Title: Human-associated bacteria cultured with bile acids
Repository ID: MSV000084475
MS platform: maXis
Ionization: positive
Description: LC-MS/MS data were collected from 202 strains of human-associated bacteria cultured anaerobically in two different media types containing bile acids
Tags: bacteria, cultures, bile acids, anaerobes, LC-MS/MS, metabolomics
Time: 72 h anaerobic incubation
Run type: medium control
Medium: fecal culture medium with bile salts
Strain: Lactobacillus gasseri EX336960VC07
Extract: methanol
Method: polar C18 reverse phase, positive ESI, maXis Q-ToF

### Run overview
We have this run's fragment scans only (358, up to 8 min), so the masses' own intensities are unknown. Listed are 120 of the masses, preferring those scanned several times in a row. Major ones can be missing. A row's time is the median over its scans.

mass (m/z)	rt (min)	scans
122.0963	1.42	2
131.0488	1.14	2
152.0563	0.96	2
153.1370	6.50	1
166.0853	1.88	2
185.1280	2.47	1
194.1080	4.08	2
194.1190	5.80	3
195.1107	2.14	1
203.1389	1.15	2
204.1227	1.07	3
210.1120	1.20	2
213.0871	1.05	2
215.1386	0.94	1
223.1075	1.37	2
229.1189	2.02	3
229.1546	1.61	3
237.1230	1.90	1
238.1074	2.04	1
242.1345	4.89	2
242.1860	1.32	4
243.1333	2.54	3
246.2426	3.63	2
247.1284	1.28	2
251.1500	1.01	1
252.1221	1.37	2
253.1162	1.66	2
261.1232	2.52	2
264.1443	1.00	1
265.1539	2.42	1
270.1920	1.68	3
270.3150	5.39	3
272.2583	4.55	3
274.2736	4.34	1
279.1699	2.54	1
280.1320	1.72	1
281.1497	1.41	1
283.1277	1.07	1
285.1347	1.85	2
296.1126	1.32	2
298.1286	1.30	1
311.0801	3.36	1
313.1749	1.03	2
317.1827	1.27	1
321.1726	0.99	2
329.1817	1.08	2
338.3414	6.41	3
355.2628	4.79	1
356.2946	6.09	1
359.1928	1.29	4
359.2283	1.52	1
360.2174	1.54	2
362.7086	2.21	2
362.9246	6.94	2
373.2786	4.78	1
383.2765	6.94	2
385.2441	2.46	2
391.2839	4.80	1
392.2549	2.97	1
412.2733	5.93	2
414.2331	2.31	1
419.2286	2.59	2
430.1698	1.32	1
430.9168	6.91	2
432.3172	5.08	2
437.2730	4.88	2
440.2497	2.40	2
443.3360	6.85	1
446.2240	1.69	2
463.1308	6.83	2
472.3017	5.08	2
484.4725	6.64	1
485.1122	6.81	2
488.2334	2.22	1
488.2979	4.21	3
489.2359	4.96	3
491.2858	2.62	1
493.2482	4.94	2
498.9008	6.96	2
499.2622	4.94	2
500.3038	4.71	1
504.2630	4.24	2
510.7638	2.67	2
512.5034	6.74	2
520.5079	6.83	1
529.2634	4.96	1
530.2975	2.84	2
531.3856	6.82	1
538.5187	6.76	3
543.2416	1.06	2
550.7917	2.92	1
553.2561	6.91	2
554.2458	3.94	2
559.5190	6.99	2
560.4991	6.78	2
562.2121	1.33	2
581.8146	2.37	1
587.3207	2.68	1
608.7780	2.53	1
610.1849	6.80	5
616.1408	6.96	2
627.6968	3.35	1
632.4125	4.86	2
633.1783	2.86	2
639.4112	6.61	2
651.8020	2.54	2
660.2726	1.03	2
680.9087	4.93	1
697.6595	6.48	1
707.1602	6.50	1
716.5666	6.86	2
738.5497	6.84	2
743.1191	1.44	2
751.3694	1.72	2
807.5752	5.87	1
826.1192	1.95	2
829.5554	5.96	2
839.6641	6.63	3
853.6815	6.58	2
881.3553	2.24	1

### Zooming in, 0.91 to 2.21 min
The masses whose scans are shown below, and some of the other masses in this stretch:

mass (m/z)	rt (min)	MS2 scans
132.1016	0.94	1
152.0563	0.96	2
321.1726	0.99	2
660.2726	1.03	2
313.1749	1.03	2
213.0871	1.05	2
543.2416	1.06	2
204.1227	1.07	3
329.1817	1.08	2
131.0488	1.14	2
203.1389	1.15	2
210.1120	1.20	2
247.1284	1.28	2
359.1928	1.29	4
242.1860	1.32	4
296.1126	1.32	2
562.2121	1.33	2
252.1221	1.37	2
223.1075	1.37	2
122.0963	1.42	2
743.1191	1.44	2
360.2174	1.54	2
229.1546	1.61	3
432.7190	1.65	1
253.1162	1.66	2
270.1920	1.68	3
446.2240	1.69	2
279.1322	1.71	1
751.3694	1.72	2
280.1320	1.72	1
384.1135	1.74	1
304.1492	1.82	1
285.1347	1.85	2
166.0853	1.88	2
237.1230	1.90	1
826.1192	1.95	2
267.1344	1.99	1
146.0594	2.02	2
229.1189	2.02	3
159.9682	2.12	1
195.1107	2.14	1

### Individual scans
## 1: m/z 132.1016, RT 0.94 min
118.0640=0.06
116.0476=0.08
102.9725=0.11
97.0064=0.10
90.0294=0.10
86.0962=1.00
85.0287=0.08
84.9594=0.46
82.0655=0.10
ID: Ion C6H14NO2+, likely [M+H]+ of C6H13NO2; structure open.
Chance of each structure for C6H13NO2 [M+H]+: Leucine, CC(C)CC(N)C(=O)O (47%) | Isoleucine, CCC(C)C(N)C(=O)O (5%) | none of these (48%)
Assigned peaks: m/z 82.0655 C5H8N+ | m/z 86.0962 C5H12N+ (CH2O2 lost)

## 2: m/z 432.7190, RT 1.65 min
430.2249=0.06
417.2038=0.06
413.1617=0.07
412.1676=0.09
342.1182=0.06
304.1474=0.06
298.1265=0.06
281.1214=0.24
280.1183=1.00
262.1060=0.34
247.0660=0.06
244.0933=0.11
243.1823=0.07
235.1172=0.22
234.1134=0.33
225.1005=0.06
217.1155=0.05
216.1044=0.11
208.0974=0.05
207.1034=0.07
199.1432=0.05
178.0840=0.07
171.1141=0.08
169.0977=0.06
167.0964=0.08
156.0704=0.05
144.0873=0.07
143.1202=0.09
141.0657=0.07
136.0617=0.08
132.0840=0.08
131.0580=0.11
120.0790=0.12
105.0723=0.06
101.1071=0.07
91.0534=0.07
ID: Small ions: 141.0657 C6H9N2O2+, 101.1071 C5H13N2+, 91.0534 C7H7+.

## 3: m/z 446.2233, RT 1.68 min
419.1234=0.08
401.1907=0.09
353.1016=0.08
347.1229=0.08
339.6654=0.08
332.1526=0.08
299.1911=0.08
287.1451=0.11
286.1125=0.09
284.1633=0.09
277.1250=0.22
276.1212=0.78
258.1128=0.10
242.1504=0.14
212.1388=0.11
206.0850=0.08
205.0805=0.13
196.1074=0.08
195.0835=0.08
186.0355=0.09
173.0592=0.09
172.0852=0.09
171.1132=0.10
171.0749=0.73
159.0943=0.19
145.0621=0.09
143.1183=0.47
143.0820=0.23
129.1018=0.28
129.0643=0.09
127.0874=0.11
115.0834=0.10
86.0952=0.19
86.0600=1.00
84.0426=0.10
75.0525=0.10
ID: Ion C18H32N5O8+, likely [M+H]+ of C18H31N5O8; structure open. A better scan would help confirm this.
Assigned peaks: m/z 86.0600 C4H8NO+ | m/z 127.0874 C6H11N2O+ | m/z 129.1018 C6H13N2O+ | m/z 143.0820 C6H11N2O2+ | m/z 143.1183 C7H15N2O+ | m/z 171.0749 C5H9N5O2+• | m/z 171.1132 C8H15N2O2+ | m/z 173.0592 C11H9O2+ | m/z 196.1074 C9H14N3O2+ | m/z 212.1388 C10H18N3O2+ | m/z 242.1504 C11H20N3O3+ | m/z 258.1128 C15H16NO3+ | m/z 287.1451 C9H23N2O8+ | m/z 299.1911 C10H27N4O6+

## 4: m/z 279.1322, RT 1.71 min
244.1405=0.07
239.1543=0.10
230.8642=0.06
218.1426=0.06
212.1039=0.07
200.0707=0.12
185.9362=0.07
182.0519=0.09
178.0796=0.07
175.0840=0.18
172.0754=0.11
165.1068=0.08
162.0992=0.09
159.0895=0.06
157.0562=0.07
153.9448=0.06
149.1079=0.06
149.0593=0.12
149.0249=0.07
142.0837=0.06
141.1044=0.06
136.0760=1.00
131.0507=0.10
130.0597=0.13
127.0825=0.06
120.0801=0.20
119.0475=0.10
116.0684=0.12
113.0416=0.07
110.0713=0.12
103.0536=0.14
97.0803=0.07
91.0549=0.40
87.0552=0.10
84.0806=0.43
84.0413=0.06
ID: Ion C14H19N2O4+, likely [M+H]+ of C14H18N2O4; structure open. Class: Carboxylic acids and derivatives. A better scan would help confirm this.
Chance of each structure for C14H18N2O4 [M+H]+: tyrosyl-proline, NC(Cc1ccc(O)cc1)C(=O)N1CCCC1C(=O)O (11%) | none of these (89%)
Assigned peaks: m/z 84.0806 C5H10N+ | m/z 87.0552 C3H7N2O+ | m/z 91.0549 C7H7+ | m/z 103.0536 C8H7+ | m/z 120.0801 C8H10N+ | m/z 136.0760 C8H10NO+ | m/z 149.0593 C9H9O2+ | m/z 149.1079 C9H13N2+ | m/z 172.0754 C11H10NO+ | m/z 200.0707 C12H10NO2+

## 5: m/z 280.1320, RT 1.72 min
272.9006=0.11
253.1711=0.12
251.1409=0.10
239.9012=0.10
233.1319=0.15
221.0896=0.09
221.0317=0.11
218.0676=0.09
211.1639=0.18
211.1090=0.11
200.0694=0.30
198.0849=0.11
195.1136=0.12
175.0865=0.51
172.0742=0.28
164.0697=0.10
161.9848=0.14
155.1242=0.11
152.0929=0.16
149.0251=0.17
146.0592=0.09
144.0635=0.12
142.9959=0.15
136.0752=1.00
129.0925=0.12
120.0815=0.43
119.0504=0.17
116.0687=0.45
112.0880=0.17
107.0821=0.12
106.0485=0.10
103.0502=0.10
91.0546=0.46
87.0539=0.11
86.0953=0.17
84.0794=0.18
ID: Best ion formula, uncertain: C18H18NO2+. A better scan would help confirm this.

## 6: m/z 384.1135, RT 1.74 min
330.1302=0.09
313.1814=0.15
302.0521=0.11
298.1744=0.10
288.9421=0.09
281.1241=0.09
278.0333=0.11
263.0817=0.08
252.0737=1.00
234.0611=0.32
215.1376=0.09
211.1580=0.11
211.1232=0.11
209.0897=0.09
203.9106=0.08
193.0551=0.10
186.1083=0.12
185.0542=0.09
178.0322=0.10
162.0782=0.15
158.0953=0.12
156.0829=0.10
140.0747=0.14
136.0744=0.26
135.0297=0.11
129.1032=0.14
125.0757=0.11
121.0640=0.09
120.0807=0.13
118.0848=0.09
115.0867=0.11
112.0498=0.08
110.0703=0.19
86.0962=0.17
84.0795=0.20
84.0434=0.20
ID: [M+H]+ of C14H17N5O8; a weak lead is S-N6-succinyladenosine, O=C(O)CC(Nc1ncnc2c1ncn2C1OC(CO)C(O)C1O)C(=O)O or something close to it. A better scan would help confirm this.
Chance of each structure for C14H17N5O8 [M+H]+: S-N6-succinyladenosine, O=C(O)CC(Nc1ncnc2c1ncn2C1OC(CO)C(O)C1O)C(=O)O (35%) | none of these (65%)
Assigned peaks: m/z 86.0962 C5H12N+ | m/z 110.0703 C5H8N3+ | m/z 112.0498 C4H6N3O+ | m/z 115.0867 C5H11N2O+ | m/z 120.0807 C8H10N+ | m/z 121.0640 C8H9O+ | m/z 129.1032 C6H13N2O+ | m/z 136.0744 C6H8N4+• | m/z 162.0782 C7H8N5+ | m/z 252.0737 C9H10N5O4+ | m/z 281.1241 C12H17N4O4+ | m/z 302.0521 C12H8N5O5+

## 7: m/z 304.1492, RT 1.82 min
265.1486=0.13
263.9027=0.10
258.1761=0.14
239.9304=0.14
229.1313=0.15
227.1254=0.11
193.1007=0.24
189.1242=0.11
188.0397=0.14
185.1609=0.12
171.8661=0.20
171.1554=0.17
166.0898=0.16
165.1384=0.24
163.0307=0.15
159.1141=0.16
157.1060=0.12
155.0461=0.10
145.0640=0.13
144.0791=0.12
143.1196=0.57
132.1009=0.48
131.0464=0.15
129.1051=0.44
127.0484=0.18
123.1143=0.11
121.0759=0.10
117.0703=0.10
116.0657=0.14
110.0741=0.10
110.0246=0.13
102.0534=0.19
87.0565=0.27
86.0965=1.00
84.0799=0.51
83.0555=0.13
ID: The ion is C12H22N3O6+. A better scan would help confirm this.

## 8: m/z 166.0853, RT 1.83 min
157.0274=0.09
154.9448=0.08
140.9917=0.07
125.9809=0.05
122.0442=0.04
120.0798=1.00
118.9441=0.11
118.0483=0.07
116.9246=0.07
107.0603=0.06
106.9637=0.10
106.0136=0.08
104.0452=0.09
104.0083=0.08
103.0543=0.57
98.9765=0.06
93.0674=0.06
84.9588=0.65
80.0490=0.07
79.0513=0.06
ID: [M+H]+ of C9H11NO2; best candidate, uncertain: Phenylalanine, NC(Cc1ccccc1)C(=O)O. A better scan would help confirm this.
Chance of each structure for C9H11NO2 [M+H]+: Phenylalanine, NC(Cc1ccccc1)C(=O)O (55%) | none of these (45%)
Assigned peaks: m/z 80.0490 C5H6N+ (C4H6O2 lost) | m/z 103.0543 C8H7+ (CH5NO2 lost) | m/z 120.0798 C8H10N+ (CH2O2 lost)

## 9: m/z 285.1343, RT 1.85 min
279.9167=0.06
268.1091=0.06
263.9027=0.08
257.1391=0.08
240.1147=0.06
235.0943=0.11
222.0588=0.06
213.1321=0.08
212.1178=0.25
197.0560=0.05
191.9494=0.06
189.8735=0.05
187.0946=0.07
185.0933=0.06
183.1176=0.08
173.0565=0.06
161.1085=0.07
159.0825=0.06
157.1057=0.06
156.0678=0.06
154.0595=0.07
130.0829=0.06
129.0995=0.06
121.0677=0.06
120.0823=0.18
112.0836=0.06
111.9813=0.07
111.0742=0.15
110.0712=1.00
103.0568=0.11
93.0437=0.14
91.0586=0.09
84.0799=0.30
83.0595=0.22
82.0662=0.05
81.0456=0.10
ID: Best ion formula, uncertain: C15H17N4O2+.
Chance of each structure for C15H16N4O2 [M+H]+: CYCLO(-HIS-PHE), O=C1NC(Cc2cnc[nH]2)C(=O)NC1Cc1ccccc1 (39%) | none of these (61%)
Assigned peaks: m/z 81.0456 C4H5N2+ | m/z 83.0595 C4H7N2+ | m/z 84.0799 C5H10N+ | m/z 110.0712 C5H8N3+ | m/z 212.1178 C13H14N3+ (C2H3NO2 lost) | m/z 257.1391 C14H17N4O+ (CO lost) | m/z 268.1091 C15H14N3O2+ (NH3 lost)

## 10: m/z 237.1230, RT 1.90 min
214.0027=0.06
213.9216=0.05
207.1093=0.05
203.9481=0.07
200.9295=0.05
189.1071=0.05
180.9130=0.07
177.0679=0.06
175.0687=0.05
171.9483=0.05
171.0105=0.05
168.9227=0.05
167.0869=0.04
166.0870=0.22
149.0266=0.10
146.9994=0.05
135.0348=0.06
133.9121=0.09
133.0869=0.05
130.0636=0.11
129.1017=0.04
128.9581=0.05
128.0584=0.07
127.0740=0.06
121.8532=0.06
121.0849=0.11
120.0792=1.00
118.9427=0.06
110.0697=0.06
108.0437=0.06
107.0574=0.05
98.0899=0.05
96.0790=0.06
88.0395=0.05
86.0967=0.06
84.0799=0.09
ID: Ion C12H17N2O3+, likely [M+H]+ of C12H16N2O3; structure open.

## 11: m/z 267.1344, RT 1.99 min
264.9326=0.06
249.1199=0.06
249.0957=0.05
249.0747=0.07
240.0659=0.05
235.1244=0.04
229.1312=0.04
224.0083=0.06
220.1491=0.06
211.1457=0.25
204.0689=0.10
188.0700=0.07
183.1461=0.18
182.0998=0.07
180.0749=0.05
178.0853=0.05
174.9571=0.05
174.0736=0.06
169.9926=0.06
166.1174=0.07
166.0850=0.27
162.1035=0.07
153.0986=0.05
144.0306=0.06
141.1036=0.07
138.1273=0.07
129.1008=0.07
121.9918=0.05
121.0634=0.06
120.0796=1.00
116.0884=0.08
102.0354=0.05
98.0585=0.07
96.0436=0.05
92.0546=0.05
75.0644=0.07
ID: Best ion formula, uncertain: C13H19N2O4+. A better scan would help confirm this.

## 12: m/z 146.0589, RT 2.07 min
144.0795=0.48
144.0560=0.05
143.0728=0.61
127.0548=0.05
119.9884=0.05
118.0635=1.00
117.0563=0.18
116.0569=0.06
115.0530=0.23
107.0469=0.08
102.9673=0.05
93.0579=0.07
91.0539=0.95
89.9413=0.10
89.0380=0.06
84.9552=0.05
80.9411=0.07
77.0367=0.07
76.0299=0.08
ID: Mass differences fit CO to 118.0635. Small ions: 91.0539 C7H7+, 89.0380 C7H5+.

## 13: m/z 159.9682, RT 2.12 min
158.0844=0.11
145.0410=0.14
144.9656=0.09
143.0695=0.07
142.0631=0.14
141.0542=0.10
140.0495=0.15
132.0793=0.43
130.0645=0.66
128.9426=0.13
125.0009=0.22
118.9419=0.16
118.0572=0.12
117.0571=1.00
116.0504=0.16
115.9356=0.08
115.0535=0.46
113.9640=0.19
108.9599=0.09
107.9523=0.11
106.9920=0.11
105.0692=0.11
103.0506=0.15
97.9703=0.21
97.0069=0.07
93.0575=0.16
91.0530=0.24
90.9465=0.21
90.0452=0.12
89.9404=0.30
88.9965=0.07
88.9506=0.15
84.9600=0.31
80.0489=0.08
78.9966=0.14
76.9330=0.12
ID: No confident match or formula.

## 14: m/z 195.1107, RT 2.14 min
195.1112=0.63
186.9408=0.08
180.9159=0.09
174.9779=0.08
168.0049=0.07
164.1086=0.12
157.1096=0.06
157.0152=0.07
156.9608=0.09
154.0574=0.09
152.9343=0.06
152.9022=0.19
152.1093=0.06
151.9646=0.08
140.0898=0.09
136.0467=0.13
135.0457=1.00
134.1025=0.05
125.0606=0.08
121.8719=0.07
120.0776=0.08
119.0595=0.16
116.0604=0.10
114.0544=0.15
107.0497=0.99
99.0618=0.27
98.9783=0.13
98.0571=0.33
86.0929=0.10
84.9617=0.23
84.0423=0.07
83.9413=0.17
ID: Small ions: 119.0595 C7H7N2+, 114.0544 C5H8NO2+.

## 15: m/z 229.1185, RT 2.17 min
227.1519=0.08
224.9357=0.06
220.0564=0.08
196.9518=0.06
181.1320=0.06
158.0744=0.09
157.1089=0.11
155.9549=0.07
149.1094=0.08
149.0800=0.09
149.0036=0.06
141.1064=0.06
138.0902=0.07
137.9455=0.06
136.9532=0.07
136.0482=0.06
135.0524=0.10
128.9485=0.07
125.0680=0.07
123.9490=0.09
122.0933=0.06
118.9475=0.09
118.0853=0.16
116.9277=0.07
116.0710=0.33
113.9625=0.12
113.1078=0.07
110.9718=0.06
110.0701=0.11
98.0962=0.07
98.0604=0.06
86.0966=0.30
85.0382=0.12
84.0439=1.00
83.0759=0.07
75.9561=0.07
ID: Best ion formula, uncertain: C10H17N2O4+.
Assigned peaks: m/z 84.0439 C4H6NO+ | m/z 86.0966 C5H12N+ | m/z 98.0604 C5H8NO+ | m/z 98.0962 C6H12N+ | m/z 113.1078 C6H13N2+ | m/z 116.0710 C5H10NO2+ | m/z 118.0853 C5H12NO2+ | m/z 149.0800 C6H13O4+ (C4H4N2 lost)

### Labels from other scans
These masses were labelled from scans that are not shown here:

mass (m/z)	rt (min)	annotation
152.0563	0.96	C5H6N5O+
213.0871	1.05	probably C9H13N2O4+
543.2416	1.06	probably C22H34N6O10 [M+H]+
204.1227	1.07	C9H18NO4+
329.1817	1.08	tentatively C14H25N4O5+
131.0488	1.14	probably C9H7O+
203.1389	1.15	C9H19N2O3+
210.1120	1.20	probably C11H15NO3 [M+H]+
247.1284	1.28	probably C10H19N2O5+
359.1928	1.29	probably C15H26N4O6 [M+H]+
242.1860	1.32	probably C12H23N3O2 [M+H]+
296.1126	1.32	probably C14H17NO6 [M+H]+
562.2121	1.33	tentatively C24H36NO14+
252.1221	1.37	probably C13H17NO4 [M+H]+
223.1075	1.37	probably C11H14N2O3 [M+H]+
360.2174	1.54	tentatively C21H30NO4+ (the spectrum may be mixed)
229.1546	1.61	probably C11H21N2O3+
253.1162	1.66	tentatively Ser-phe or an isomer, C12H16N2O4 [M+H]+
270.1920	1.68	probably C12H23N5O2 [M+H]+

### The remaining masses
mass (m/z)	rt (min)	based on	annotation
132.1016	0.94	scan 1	probably C6H13NO2 [M+H]+
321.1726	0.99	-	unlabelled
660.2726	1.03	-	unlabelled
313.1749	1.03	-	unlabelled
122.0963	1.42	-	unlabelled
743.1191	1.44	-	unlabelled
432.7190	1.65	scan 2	unlabelled
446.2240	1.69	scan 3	probably C18H31N5O8 [M+H]+
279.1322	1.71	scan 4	probably C14H18N2O4 [M+H]+
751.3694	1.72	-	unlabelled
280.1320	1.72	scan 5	tentatively C18H18NO2+
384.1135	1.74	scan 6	tentatively S-N6-succinyladenosine or an isomer, C14H17N5O8 [M+H]+
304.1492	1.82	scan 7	probably C12H22N3O6+
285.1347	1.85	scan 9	tentatively C15H17N4O2+
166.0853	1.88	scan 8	tentatively Phenylalanine, C9H11NO2 [M+H]+
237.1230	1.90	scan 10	probably C12H16N2O3 [M+H]+
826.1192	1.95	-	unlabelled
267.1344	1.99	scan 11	tentatively C13H19N2O4+
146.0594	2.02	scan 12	unlabelled
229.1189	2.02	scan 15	tentatively C10H17N2O4+
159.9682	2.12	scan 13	unlabelled
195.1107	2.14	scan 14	unlabelled